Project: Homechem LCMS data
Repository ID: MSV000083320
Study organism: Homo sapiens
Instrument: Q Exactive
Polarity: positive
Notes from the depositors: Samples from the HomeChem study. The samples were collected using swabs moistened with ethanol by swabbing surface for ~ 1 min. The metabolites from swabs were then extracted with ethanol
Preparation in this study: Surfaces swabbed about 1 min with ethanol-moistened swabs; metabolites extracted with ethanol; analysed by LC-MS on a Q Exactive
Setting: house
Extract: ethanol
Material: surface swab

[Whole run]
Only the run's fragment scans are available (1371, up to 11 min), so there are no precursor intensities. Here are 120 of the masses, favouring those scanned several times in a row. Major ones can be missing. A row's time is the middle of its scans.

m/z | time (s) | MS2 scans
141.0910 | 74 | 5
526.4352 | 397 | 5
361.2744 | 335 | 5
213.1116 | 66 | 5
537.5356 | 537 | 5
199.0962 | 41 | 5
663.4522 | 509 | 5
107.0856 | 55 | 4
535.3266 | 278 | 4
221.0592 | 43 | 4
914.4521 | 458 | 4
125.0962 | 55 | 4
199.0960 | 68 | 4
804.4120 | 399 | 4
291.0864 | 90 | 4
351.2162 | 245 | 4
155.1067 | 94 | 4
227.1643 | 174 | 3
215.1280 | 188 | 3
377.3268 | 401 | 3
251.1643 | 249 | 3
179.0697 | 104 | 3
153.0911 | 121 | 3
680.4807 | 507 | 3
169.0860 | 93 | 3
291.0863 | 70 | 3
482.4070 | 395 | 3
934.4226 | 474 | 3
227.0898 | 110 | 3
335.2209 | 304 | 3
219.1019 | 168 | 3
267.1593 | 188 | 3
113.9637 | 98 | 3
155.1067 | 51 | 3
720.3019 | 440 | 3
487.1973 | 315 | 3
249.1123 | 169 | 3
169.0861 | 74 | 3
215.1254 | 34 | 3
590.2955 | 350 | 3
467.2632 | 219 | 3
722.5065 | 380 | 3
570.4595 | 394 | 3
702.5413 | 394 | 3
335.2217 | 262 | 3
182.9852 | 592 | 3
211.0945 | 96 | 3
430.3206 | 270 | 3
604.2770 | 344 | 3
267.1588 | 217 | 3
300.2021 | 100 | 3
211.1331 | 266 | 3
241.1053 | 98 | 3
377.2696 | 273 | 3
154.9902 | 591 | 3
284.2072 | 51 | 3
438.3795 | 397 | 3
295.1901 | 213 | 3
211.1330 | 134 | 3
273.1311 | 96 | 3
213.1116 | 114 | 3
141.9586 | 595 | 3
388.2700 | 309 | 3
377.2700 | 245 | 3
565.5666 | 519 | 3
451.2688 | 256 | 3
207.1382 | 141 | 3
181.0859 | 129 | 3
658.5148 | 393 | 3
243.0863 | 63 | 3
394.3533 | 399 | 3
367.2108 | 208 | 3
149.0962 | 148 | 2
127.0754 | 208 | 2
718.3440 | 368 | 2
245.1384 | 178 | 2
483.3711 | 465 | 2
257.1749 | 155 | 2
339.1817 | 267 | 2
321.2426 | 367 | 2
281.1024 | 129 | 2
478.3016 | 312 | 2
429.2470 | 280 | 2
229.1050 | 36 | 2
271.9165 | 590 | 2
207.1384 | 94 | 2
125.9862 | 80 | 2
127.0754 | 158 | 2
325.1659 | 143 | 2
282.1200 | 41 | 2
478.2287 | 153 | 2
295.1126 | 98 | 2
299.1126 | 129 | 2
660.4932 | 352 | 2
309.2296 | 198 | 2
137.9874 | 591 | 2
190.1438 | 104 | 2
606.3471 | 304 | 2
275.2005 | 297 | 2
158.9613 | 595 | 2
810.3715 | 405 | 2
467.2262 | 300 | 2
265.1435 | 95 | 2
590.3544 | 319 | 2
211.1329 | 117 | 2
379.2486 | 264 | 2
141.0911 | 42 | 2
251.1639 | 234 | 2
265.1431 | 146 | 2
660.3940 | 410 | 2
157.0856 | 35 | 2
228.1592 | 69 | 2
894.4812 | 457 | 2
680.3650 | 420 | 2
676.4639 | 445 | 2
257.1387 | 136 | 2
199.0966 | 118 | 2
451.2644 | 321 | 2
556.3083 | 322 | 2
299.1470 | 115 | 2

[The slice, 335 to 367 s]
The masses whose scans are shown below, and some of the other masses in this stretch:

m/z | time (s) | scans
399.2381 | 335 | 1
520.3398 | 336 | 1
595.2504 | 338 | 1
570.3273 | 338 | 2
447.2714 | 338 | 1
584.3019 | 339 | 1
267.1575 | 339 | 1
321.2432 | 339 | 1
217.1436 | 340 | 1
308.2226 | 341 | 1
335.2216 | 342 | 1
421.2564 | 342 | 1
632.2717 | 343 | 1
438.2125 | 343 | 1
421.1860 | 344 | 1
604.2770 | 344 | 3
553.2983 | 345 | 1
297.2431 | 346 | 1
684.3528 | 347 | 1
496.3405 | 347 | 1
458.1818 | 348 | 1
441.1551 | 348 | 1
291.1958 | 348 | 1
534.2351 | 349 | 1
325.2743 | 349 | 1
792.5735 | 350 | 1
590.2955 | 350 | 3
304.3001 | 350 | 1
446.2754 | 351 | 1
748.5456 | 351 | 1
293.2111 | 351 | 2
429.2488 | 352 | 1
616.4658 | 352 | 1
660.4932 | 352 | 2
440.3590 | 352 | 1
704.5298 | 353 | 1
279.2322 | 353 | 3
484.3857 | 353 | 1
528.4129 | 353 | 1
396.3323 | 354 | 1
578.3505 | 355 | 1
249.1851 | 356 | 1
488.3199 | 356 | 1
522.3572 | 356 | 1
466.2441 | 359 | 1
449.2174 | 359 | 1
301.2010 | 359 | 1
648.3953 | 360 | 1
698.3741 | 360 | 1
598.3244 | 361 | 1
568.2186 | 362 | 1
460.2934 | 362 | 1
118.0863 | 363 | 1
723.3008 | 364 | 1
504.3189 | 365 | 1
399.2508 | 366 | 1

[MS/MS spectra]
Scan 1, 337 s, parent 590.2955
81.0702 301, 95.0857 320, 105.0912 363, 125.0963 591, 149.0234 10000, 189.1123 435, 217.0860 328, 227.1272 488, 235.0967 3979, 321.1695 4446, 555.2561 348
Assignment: Ion C31H44NO10+, likely [M+NH4]+ of C31H40O10; structure open. (p = 0.91).
Annotated peaks:
  125.0963 C8H13O+
  149.0234 C8H5O3+
  189.1123 C9H17O4+
  227.1272 C12H19O4+
  235.0967 C13H15O4+
  321.1695 C18H25O5+
Structure candidates for C31H40O10 [M+NH4]+, most likely first:
  CC(C)(CO)COC(=O)c1ccc(C(=O)OCC(C)(C)COC(=O)c2ccc(C(=O)OCC(C)(C)CO)cc2)cc1 (in silico) (0.13)
  something else (0.87)

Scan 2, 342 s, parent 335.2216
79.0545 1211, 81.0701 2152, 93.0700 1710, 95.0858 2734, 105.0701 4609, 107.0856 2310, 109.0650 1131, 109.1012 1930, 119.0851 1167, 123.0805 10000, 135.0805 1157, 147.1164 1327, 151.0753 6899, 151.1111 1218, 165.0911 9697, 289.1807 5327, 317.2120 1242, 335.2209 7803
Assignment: Composition C20H31O4+; not identified further. (p = 1.00).
Annotated peaks:
  79.0545 C6H7+
  81.0701 C6H9+
  93.0700 C7H9+
  95.0858 C7H11+
  105.0701 C8H9+
  107.0856 C8H11+
  109.0650 C7H9O+
  109.1012 C8H13+
  119.0851 C9H11+
  123.0805 C8H11O+
  135.0805 C9H11O+
  147.1164 C11H15+
  151.0753 C9H11O2+
  151.1111 C10H15O+
  165.0911 C10H13O2+
  289.1807 C18H25O3+
  317.2120 C20H29O3+
  335.2209 C20H31O4+ precursor

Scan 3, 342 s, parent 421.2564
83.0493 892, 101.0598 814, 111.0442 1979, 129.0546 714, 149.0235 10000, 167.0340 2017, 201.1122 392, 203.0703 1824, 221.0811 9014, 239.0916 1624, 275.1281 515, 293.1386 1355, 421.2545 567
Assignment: Ion formula probably C22H38NaO6+. This ion alone may not settle the call. (p = 0.73).
Annotated peaks:
  83.0493 C5H7O+
  101.0598 C5H9O2+
  111.0442 C6H7O2+
  129.0546 C6H9O3+
  149.0235 C8H5O3+
  167.0340 C8H7O4+
  203.0703 C12H11O3+
  221.0811 C12H13O4+
  239.0916 C12H15O5+
  421.2545 C22H38NaO6+ precursor

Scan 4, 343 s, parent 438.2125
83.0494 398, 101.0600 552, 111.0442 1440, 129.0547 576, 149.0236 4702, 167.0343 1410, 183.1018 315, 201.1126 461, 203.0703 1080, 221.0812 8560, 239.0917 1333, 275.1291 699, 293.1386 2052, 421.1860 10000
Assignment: Ion C22H32NO8+, likely [M+NH4]+ of C22H28O8; structure open. (p = 1.00).
Annotated peaks:
  101.0600 C5H9O2+
  111.0442 C6H7O2+
  129.0547 C6H9O3+
  149.0236 C8H5O3+
  167.0343 C8H7O4+
  201.1126 C10H17O4+
  203.0703 C12H11O3+
  221.0812 C12H13O4+
  239.0917 C12H15O5+
  275.1291 C16H19O4+
  293.1386 C16H21O5+
  421.1860 C22H29O8+
Structure candidates for C22H28O8 [M+NH4]+, most likely first:
  PA-BD2-AA cylic, O=C1CCCCC(=O)OCCCCOC(=O)c2ccccc2C(=O)OCCCCO1 (0.22)
  O=C1CCCCC(=O)OCCCCOC(=O)c2ccc(cc2)C(=O)OCCCCO1 (0.09)
  something else (0.69)

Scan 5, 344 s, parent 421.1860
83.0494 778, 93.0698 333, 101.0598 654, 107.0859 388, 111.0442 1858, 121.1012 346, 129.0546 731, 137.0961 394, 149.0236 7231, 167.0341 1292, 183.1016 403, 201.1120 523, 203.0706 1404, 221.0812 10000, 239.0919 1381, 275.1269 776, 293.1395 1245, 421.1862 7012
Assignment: Comes out with scan 4, and the two masses fit one molecule, C22H28O8, as [M+NH4]+ there and [M+H]+ here. [M+H]+ of C22H28O8; a weak lead is O=C1CCCCC(=O)OCCCCOC(=O)c2ccc(cc2)C(=O)OCCCCO1 or something close to it. (p = 0.50).
Annotated peaks:
  83.0494 C5H7O+
  101.0598 C5H9O2+
  111.0442 C6H7O2+
  129.0546 C6H9O3+
  149.0236 C8H5O3+
  167.0341 C8H7O4+
  183.1016 C10H15O3+
  201.1120 C10H17O4+
  203.0706 C12H11O3+
  221.0812 C12H13O4+
  239.0919 C12H15O5+
  275.1269 C16H19O4+
  293.1395 C16H21O5+
  421.1862 C22H29O8+ precursor
Structure candidates for C22H28O8 [M+H]+, most likely first:
  PA-BD2-AA cylic, O=C1CCCCC(=O)OCCCCOC(=O)c2ccccc2C(=O)OCCCCO1 (0.13)
  O=C1CCCCC(=O)OCCCCOC(=O)c2ccc(cc2)C(=O)OCCCCO1 (0.13)
  something else (0.74)

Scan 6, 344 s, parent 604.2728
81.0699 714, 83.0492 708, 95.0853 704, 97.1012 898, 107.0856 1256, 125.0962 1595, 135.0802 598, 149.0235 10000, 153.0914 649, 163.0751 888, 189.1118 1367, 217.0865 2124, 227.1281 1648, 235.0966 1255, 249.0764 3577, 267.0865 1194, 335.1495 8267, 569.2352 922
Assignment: Ion C31H42NO11+, likely [M+NH4]+ of C31H38O11; structure open. (p = 0.94).
Annotated peaks:
  81.0699 C6H9+
  83.0492 C5H7O+
  95.0853 C7H11+
  97.1012 C7H13+
  107.0856 C8H11+
  125.0962 C8H13O+
  135.0802 C9H11O+
  149.0235 C8H5O3+
  153.0914 C9H13O2+
  163.0751 C10H11O2+
  189.1118 C9H17O4+
  217.0865 C13H13O3+
  227.1281 C12H19O4+
  235.0966 C13H15O4+
  249.0764 C13H13O5+
  267.0865 C13H15O6+
  335.1495 C18H23O6+

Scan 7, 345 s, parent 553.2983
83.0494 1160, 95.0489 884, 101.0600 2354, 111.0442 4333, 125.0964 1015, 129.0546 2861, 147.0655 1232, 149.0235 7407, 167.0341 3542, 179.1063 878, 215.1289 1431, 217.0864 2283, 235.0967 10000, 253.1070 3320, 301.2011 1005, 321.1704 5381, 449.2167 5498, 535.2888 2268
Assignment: Ion C29H45O10+, likely [M+H]+ of C29H44O10; structure open. (p = 0.83).
Annotated peaks:
  83.0494 C5H7O+
  95.0489 C6H7O+
  101.0600 C5H9O2+
  111.0442 C6H7O2+
  125.0964 C8H13O+
  129.0546 C6H9O3+
  147.0655 C6H11O4+
  149.0235 C8H5O3+
  167.0341 C8H7O4+
  179.1063 C11H15O2+
  215.1289 C11H19O4+
  217.0864 C13H13O3+
  235.0967 C13H15O4+
  253.1070 C13H17O5+
  301.2011 C16H29O5+
  321.1704 C18H25O5+
  449.2167 C24H33O8+
  535.2888 C29H43O9+

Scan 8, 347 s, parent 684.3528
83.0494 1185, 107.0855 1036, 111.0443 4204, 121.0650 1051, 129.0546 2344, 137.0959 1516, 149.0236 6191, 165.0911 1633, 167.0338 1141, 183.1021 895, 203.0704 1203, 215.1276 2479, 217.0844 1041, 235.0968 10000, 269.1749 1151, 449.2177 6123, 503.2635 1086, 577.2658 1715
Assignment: Small ions: 137.0959 C9H13O+, 129.0546 C6H9O3+, 121.0650 C8H9O+, 111.0443 C6H7O2+, 107.0855 C8H11+, 83.0494 C5H7O+. Ranked ion formulas (unconfirmed): C41H50NO8+ 0.35.

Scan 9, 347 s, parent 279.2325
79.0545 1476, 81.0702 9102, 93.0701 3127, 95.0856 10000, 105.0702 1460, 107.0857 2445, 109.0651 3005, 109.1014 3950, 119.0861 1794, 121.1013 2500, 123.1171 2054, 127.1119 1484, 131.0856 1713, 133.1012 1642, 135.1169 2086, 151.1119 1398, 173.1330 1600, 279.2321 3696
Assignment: Composition C18H31O2+; not identified further. (p = 1.00).
Annotated peaks:
  79.0545 C6H7+
  81.0702 C6H9+
  93.0701 C7H9+
  95.0856 C7H11+
  105.0702 C8H9+
  107.0857 C8H11+
  109.0651 C7H9O+
  109.1014 C8H13+
  119.0861 C9H11+
  121.1013 C9H13+
  123.1171 C9H15+
  127.1119 C8H15O+
  131.0856 C10H11+
  133.1012 C10H13+
  135.1169 C10H15+
  151.1119 C10H15O+
  279.2321 C18H31O2+ precursor

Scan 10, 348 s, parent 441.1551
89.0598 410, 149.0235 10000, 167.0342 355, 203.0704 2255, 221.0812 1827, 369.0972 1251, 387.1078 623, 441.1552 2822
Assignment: Ion formula probably C24H25O8+. This scan alone may not settle the call. (p = 0.86).
Annotated peaks:
  89.0598 C4H9O2+
  149.0235 C8H5O3+
  203.0704 C12H11O3+
  221.0812 C12H13O4+
  369.0972 C20H17O7+
  387.1078 C20H19O8+
  441.1552 C24H25O8+ precursor

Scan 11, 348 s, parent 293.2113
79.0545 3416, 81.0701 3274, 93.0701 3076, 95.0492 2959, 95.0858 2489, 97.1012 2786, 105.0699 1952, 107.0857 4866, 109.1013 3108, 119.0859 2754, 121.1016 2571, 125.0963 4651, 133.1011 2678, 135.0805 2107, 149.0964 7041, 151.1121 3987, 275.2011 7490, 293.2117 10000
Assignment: Composition C18H29O3+; not identified further. (p = 1.00).
Annotated peaks:
  79.0545 C6H7+
  81.0701 C6H9+
  93.0701 C7H9+
  95.0492 C6H7O+
  95.0858 C7H11+
  97.1012 C7H13+
  105.0699 C8H9+
  107.0857 C8H11+
  109.1013 C8H13+
  119.0859 C9H11+
  121.1016 C9H13+
  125.0963 C8H13O+
  133.1011 C10H13+
  135.0805 C9H11O+
  149.0964 C10H13O+
  151.1121 C10H15O+
  275.2011 C18H27O2+
  293.2117 C18H29O3+ precursor

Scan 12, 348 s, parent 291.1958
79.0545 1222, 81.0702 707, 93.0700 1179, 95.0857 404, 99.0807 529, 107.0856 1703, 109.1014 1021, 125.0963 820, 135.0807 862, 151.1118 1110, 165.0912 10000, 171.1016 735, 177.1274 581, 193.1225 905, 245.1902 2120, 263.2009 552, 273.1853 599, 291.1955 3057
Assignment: Composition C18H27O3+; not identified further. (p = 1.00).
Annotated peaks:
  79.0545 C6H7+
  81.0702 C6H9+
  93.0700 C7H9+
  95.0857 C7H11+
  99.0807 C6H11O+
  107.0856 C8H11+
  109.1014 C8H13+
  125.0963 C8H13O+
  135.0807 C9H11O+
  151.1118 C10H15O+
  165.0912 C10H13O2+
  171.1016 C9H15O3+
  177.1274 C12H17O+
  193.1225 C12H17O2+
  245.1902 C17H25O+
  263.2009 C17H27O2+
  273.1853 C18H25O2+
  291.1955 C18H27O3+ precursor

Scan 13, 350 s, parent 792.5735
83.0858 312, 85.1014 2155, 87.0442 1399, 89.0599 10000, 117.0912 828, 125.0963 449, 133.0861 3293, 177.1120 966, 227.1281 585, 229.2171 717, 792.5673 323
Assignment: Small ions: 133.0861 C6H13O3+, 117.0912 C6H13O2+, 89.0599 C4H9O2+, 87.0442 C4H7O2+, 85.1014 C6H13+.

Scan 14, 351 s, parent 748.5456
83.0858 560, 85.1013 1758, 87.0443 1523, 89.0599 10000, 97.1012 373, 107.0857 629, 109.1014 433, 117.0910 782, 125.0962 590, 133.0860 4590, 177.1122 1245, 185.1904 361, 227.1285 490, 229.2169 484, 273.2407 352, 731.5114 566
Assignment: Ion C36H78NO14+, likely [M+NH4]+ of C36H74O14; structure open. (p = 0.76).
Annotated peaks:
  83.0858 C6H11+
  85.1013 C6H13+
  87.0443 C4H7O2+
  89.0599 C4H9O2+
  107.0857 C8H11+
  109.1014 C8H13+
  117.0910 C6H13O2+
  125.0962 C8H13O+
  133.0860 C6H13O3+
  177.1122 C8H17O4+
  227.1285 C12H19O4+
  229.2169 C14H29O2+
Structure candidates for C36H74O14 [M+NH4]+, most likely first:
  CCCCCCCCCCOCCOCCOCCOCCOCCOCCOCCOCCOCCOCCOCCOCCOCCO (0.48)
  something else (0.52)

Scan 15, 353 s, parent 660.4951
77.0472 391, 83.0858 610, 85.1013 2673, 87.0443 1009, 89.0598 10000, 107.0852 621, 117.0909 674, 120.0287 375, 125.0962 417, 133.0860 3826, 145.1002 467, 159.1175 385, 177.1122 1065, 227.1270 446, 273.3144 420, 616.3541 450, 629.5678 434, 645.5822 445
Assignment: Small ions: 133.0860 C6H13O3+, 117.0909 C6H13O2+, 107.0852 C8H11+, 89.0598 C4H9O2+, 87.0443 C4H7O2+, 85.1013 C6H13+, 83.0858 C6H11+. Ranked ion formulas (unconfirmed): C34H72NNaO7P+ 0.09.

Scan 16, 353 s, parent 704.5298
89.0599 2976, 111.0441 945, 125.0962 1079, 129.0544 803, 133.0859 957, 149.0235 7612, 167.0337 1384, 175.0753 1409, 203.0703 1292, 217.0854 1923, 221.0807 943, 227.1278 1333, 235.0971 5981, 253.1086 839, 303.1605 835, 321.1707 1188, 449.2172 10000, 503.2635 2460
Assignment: Small ions: 133.0859 C6H13O3+, 125.0962 C8H13O+, 111.0441 C6H7O2+, 89.0599 C4H9O2+.

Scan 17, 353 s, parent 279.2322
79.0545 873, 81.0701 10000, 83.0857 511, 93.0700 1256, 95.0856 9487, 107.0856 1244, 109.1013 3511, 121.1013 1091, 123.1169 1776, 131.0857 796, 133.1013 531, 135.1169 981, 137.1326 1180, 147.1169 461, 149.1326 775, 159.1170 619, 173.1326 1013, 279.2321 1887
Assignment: C18H30O2, seen as [M+H]+: FA 18:3.
Annotated peaks:
  79.0545 C6H7+
  81.0701 C6H9+
  83.0857 C6H11+
  93.0700 C7H9+
  95.0856 C7H11+
  107.0856 C8H11+
  109.1013 C8H13+
  121.1013 C9H13+
  123.1169 C9H15+
  131.0857 C10H11+
  133.1013 C10H13+
  135.1169 C10H15+
  137.1326 C10H17+
  147.1169 C11H15+
  149.1326 C11H17+
  279.2321 C18H31O2+ precursor

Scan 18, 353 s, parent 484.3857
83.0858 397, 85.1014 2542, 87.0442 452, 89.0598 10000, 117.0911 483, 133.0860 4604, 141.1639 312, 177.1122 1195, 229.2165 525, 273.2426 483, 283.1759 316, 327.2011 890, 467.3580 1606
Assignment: [M+NH4]+ of C24H50O8; a weak lead is CCCCCCCCCCOCCOCCOCCOCCOCCOCCOCCO or something close to it. (p = 0.66).
Annotated peaks:
  85.1014 C6H13+
  87.0442 C4H7O2+
  89.0598 C4H9O2+
  117.0911 C6H13O2+
  133.0860 C6H13O3+
  177.1122 C8H17O4+
  229.2165 C14H29O2+
  327.2011 C14H31O8+
  467.3580 C24H51O8+

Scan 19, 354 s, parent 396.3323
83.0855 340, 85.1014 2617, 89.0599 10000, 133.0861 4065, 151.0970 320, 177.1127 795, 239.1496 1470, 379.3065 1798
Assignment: [M+NH4]+ of C20H42O6; a weak lead is 2-[2-[2-[2-(2-decoxyethoxy)ethoxy]ethoxy]ethoxy]ethanol, CCCCCCCCCCOCCOCCOCCOCCOCCO or something close to it. (p = 0.51).
Annotated peaks:
  85.1014 C6H13+
  89.0599 C4H9O2+
  133.0861 C6H13O3+
  177.1127 C8H17O4+
  239.1496 C10H23O6+
  379.3065 C20H43O6+

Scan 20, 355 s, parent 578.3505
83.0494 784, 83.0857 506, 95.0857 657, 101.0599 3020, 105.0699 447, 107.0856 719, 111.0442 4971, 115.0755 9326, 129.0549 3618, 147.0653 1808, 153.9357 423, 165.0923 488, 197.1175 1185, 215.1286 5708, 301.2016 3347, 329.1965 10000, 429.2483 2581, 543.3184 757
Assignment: Small ions: 147.0653 C6H11O4+, 129.0549 C6H9O3+, 115.0755 C6H11O2+, 111.0442 C6H7O2+, 107.0856 C8H11+, 101.0599 C5H9O2+, 95.0857 C7H11+, 83.0857 C6H11+, 83.0494 C5H7O+.

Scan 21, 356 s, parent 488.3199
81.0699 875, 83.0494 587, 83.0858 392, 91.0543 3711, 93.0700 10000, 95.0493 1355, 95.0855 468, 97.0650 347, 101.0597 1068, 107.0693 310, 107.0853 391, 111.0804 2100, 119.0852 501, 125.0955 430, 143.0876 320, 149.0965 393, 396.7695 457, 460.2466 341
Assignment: Small ions: 119.0852 C9H11+, 111.0804 C7H11O+, 101.0597 C5H9O2+, 95.0493 C6H7O+, 93.0700 C7H9+, 91.0543 C7H7+, 83.0494 C5H7O+, 81.0699 C6H9+. Ranked ion formulas (unconfirmed): C29H46NO3S+ 0.47; C23H47NNaO8+ 0.39.

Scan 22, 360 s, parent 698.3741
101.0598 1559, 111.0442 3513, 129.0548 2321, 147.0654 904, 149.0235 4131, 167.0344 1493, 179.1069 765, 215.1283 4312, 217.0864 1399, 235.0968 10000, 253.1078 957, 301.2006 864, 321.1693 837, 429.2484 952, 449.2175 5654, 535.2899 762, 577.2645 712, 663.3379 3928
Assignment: Losses from the precursor: H2O + NH3 to 663.3379. Ranked ion formulas (unconfirmed): C35H56NO13+ 0.54. Top candidate: [M+NH4]+ of C35H52O13. Under C35H56NO13+: peaks explained: 663.3379 C35H51O12+, 535.2899 C29H43O9+, 449.2175 C24H33O8+, 429.2484 C22H37O8+, 321.1693 C18H25O5+, 301.2006 C16H29O5+, 253.1078 C13H17O5+, 235.0968 C13H15O4+, 217.0864 C13H13O3+, 215.1283 C11H19O4+, 179.1069 C11H15O2+, 167.0344 C8H7O4+, 149.0235 C8H5O3+, 147.0654 C6H11O4+, 129.0548 C6H9O3+, 111.0442 C6H7O2+, 101.0598 C5H9O2+.

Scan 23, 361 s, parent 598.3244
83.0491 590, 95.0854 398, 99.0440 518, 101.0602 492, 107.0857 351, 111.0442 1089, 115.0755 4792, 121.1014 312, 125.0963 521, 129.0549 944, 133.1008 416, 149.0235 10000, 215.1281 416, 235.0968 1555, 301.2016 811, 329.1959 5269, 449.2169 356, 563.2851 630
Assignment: Small ions: 129.0549 C6H9O3+, 125.0963 C8H13O+, 115.0755 C6H11O2+, 111.0442 C6H7O2+, 99.0440 C5H7O2+, 83.0491 C5H7O+. Ranked ion formulas (unconfirmed): C30H48NO11+ 0.24.

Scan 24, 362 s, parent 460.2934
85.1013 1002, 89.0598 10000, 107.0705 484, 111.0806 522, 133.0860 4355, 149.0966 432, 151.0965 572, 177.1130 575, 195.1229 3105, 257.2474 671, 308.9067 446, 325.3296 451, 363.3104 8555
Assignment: [M+NH4]+ of C20H42O8S; probably CCCCCCCCCCCCOCCOCCOCCOCCOS(=O)(=O)O or a near isomer. (p = 0.75). Likely class: Organic sulfuric acids and derivatives.
Annotated peaks:
  85.1013 C6H13+
  89.0598 C4H9O2+
  107.0705 C4H11O3+
  111.0806 C7H11O+
  133.0860 C6H13O3+
  149.0966 C10H13O+
  151.0965 C6H15O4+
  177.1130 C8H17O4+
  195.1229 C8H19O5+
  257.2474 C16H33O2+
  363.3104 C20H43O5+

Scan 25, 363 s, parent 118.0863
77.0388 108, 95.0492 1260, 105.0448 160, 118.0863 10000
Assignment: Ion formula probably C5H12NO2+.

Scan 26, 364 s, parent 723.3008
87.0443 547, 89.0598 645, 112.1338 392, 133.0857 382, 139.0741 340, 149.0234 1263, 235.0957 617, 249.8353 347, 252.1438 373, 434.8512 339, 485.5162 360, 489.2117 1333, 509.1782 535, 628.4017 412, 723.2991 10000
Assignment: Ion C37H48NaO13+, likely [M+Na]+ of C37H48O13; structure open. This ion alone may not settle the call. (p = 0.75).
Annotated peaks:
  87.0443 C4H7O2+
  89.0598 C4H9O2+
  133.0857 C6H13O3+
  149.0234 C8H5O3+
  235.0957 C13H15O4+
  509.1782 C26H30NaO9+
  723.2991 C37H48NaO13+ precursor

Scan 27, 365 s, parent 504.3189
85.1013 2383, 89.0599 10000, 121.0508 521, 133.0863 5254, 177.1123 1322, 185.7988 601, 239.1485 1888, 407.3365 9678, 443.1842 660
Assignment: [M+NH4]+ of C22H46O9S; probably C12-alkyl-5-ethoxy-sulfate, CCCCCCCCCCCCOCCOCCOCCOCCOCCOS(=O)(=O)O or a near isomer. (p = 0.73).
Annotated peaks:
  85.1013 C6H13+
  89.0599 C4H9O2+
  133.0863 C6H13O3+
  177.1123 C8H17O4+
  239.1485 C10H23O6+
  407.3365 C22H47O6+

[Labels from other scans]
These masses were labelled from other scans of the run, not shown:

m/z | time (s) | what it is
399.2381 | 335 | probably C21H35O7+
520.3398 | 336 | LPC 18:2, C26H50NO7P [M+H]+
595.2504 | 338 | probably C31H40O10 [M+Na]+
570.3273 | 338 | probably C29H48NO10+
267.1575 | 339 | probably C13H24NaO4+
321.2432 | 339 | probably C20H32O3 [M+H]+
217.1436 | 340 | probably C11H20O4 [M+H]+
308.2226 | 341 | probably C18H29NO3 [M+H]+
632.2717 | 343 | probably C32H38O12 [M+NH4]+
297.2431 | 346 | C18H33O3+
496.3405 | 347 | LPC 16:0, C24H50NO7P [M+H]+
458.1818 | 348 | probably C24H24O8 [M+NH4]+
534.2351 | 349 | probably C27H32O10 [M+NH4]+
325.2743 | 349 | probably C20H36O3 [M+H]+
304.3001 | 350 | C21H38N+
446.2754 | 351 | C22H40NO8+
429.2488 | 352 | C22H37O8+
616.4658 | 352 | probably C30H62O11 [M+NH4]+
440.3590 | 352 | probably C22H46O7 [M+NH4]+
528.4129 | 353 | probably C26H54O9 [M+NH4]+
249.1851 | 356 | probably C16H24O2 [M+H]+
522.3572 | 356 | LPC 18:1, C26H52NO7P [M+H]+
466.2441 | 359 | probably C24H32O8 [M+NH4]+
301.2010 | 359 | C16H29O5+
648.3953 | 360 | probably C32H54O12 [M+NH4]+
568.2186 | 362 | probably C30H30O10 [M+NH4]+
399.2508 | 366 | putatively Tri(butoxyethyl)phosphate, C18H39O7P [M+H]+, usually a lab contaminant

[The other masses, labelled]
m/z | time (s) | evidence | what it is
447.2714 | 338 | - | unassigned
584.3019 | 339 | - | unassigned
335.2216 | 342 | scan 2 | C20H31O4+
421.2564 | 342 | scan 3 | tentatively C22H38NaO6+
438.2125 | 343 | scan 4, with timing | probably [M+NH4]+ of the molecule that gives 421.1860 (C22H28O8)
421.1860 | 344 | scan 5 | tentatively O=C1CCCCC(=O)OCCCCOC(=O)c2ccc(cc2)C(=O)OCCCCO1 or an isomer, C22H28O8 [M+H]+
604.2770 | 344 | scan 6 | probably C31H38O11 [M+NH4]+
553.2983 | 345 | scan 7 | probably C29H44O10 [M+H]+
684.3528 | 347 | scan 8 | unassigned
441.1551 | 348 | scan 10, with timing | probably [M+H]+ of the molecule that gives 458.1818 (C24H24O8)
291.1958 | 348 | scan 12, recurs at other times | C18H27O3+ (perhaps background, or a peak's tail)
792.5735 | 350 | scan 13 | unassigned
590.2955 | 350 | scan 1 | probably C31H40O10 [M+NH4]+
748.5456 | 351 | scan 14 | probably C36H74O14 [M+NH4]+
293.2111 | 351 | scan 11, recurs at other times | C18H29O3+ (perhaps background, or a peak's tail)
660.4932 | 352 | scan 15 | unassigned
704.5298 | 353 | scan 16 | unassigned
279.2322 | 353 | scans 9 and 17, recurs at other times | putatively FA 18:3, C18H30O2 [M+H]+ (perhaps background, or a peak's tail)
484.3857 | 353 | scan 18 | tentatively CCCCCCCCCCOCCOCCOCCOCCOCCOCCOCCO or an isomer, C24H50O8 [M+NH4]+, usually a lab contaminant
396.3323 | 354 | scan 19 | tentatively 2-[2-[2-[2-(2-decoxyethoxy)ethoxy]ethoxy]ethoxy]ethanol or an isomer, C20H42O6 [M+NH4]+, usually a lab contaminant
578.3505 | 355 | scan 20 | unassigned
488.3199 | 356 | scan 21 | unassigned
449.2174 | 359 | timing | probably [M+H]+ of the molecule that gives 466.2441 (C24H32O8)
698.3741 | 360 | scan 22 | unassigned
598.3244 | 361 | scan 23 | unassigned
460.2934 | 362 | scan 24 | likely CCCCCCCCCCCCOCCOCCOCCOCCOS(=O)(=O)O or an isomer, C20H42O8S [M+NH4]+, usually a lab contaminant
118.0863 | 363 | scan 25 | tentatively C5H12NO2+
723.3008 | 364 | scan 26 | probably C37H48O13 [M+Na]+
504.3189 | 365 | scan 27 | likely C12-alkyl-5-ethoxy-sulfate or an isomer, C22H46O9S [M+NH4]+, usually a lab contaminant

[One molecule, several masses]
- At 344 s, 2 masses probably come from one molecule, tentatively O=C1CCCCC(=O)OCCCCOC(=O)c2ccc(cc2)C(=O)OCCCCO1 or an isomer (C22H28O8): 421.1860 [M+H]+ and 438.2125 [M+NH4]+.
- At 348 s, 2 masses probably come from one molecule, C24H24O8: 458.1818 [M+NH4]+ and 441.1551 [M+H]+.
- At 359 s, 2 masses probably come from one molecule, C24H32O8: 466.2441 [M+NH4]+ and 449.2174 [M+H]+.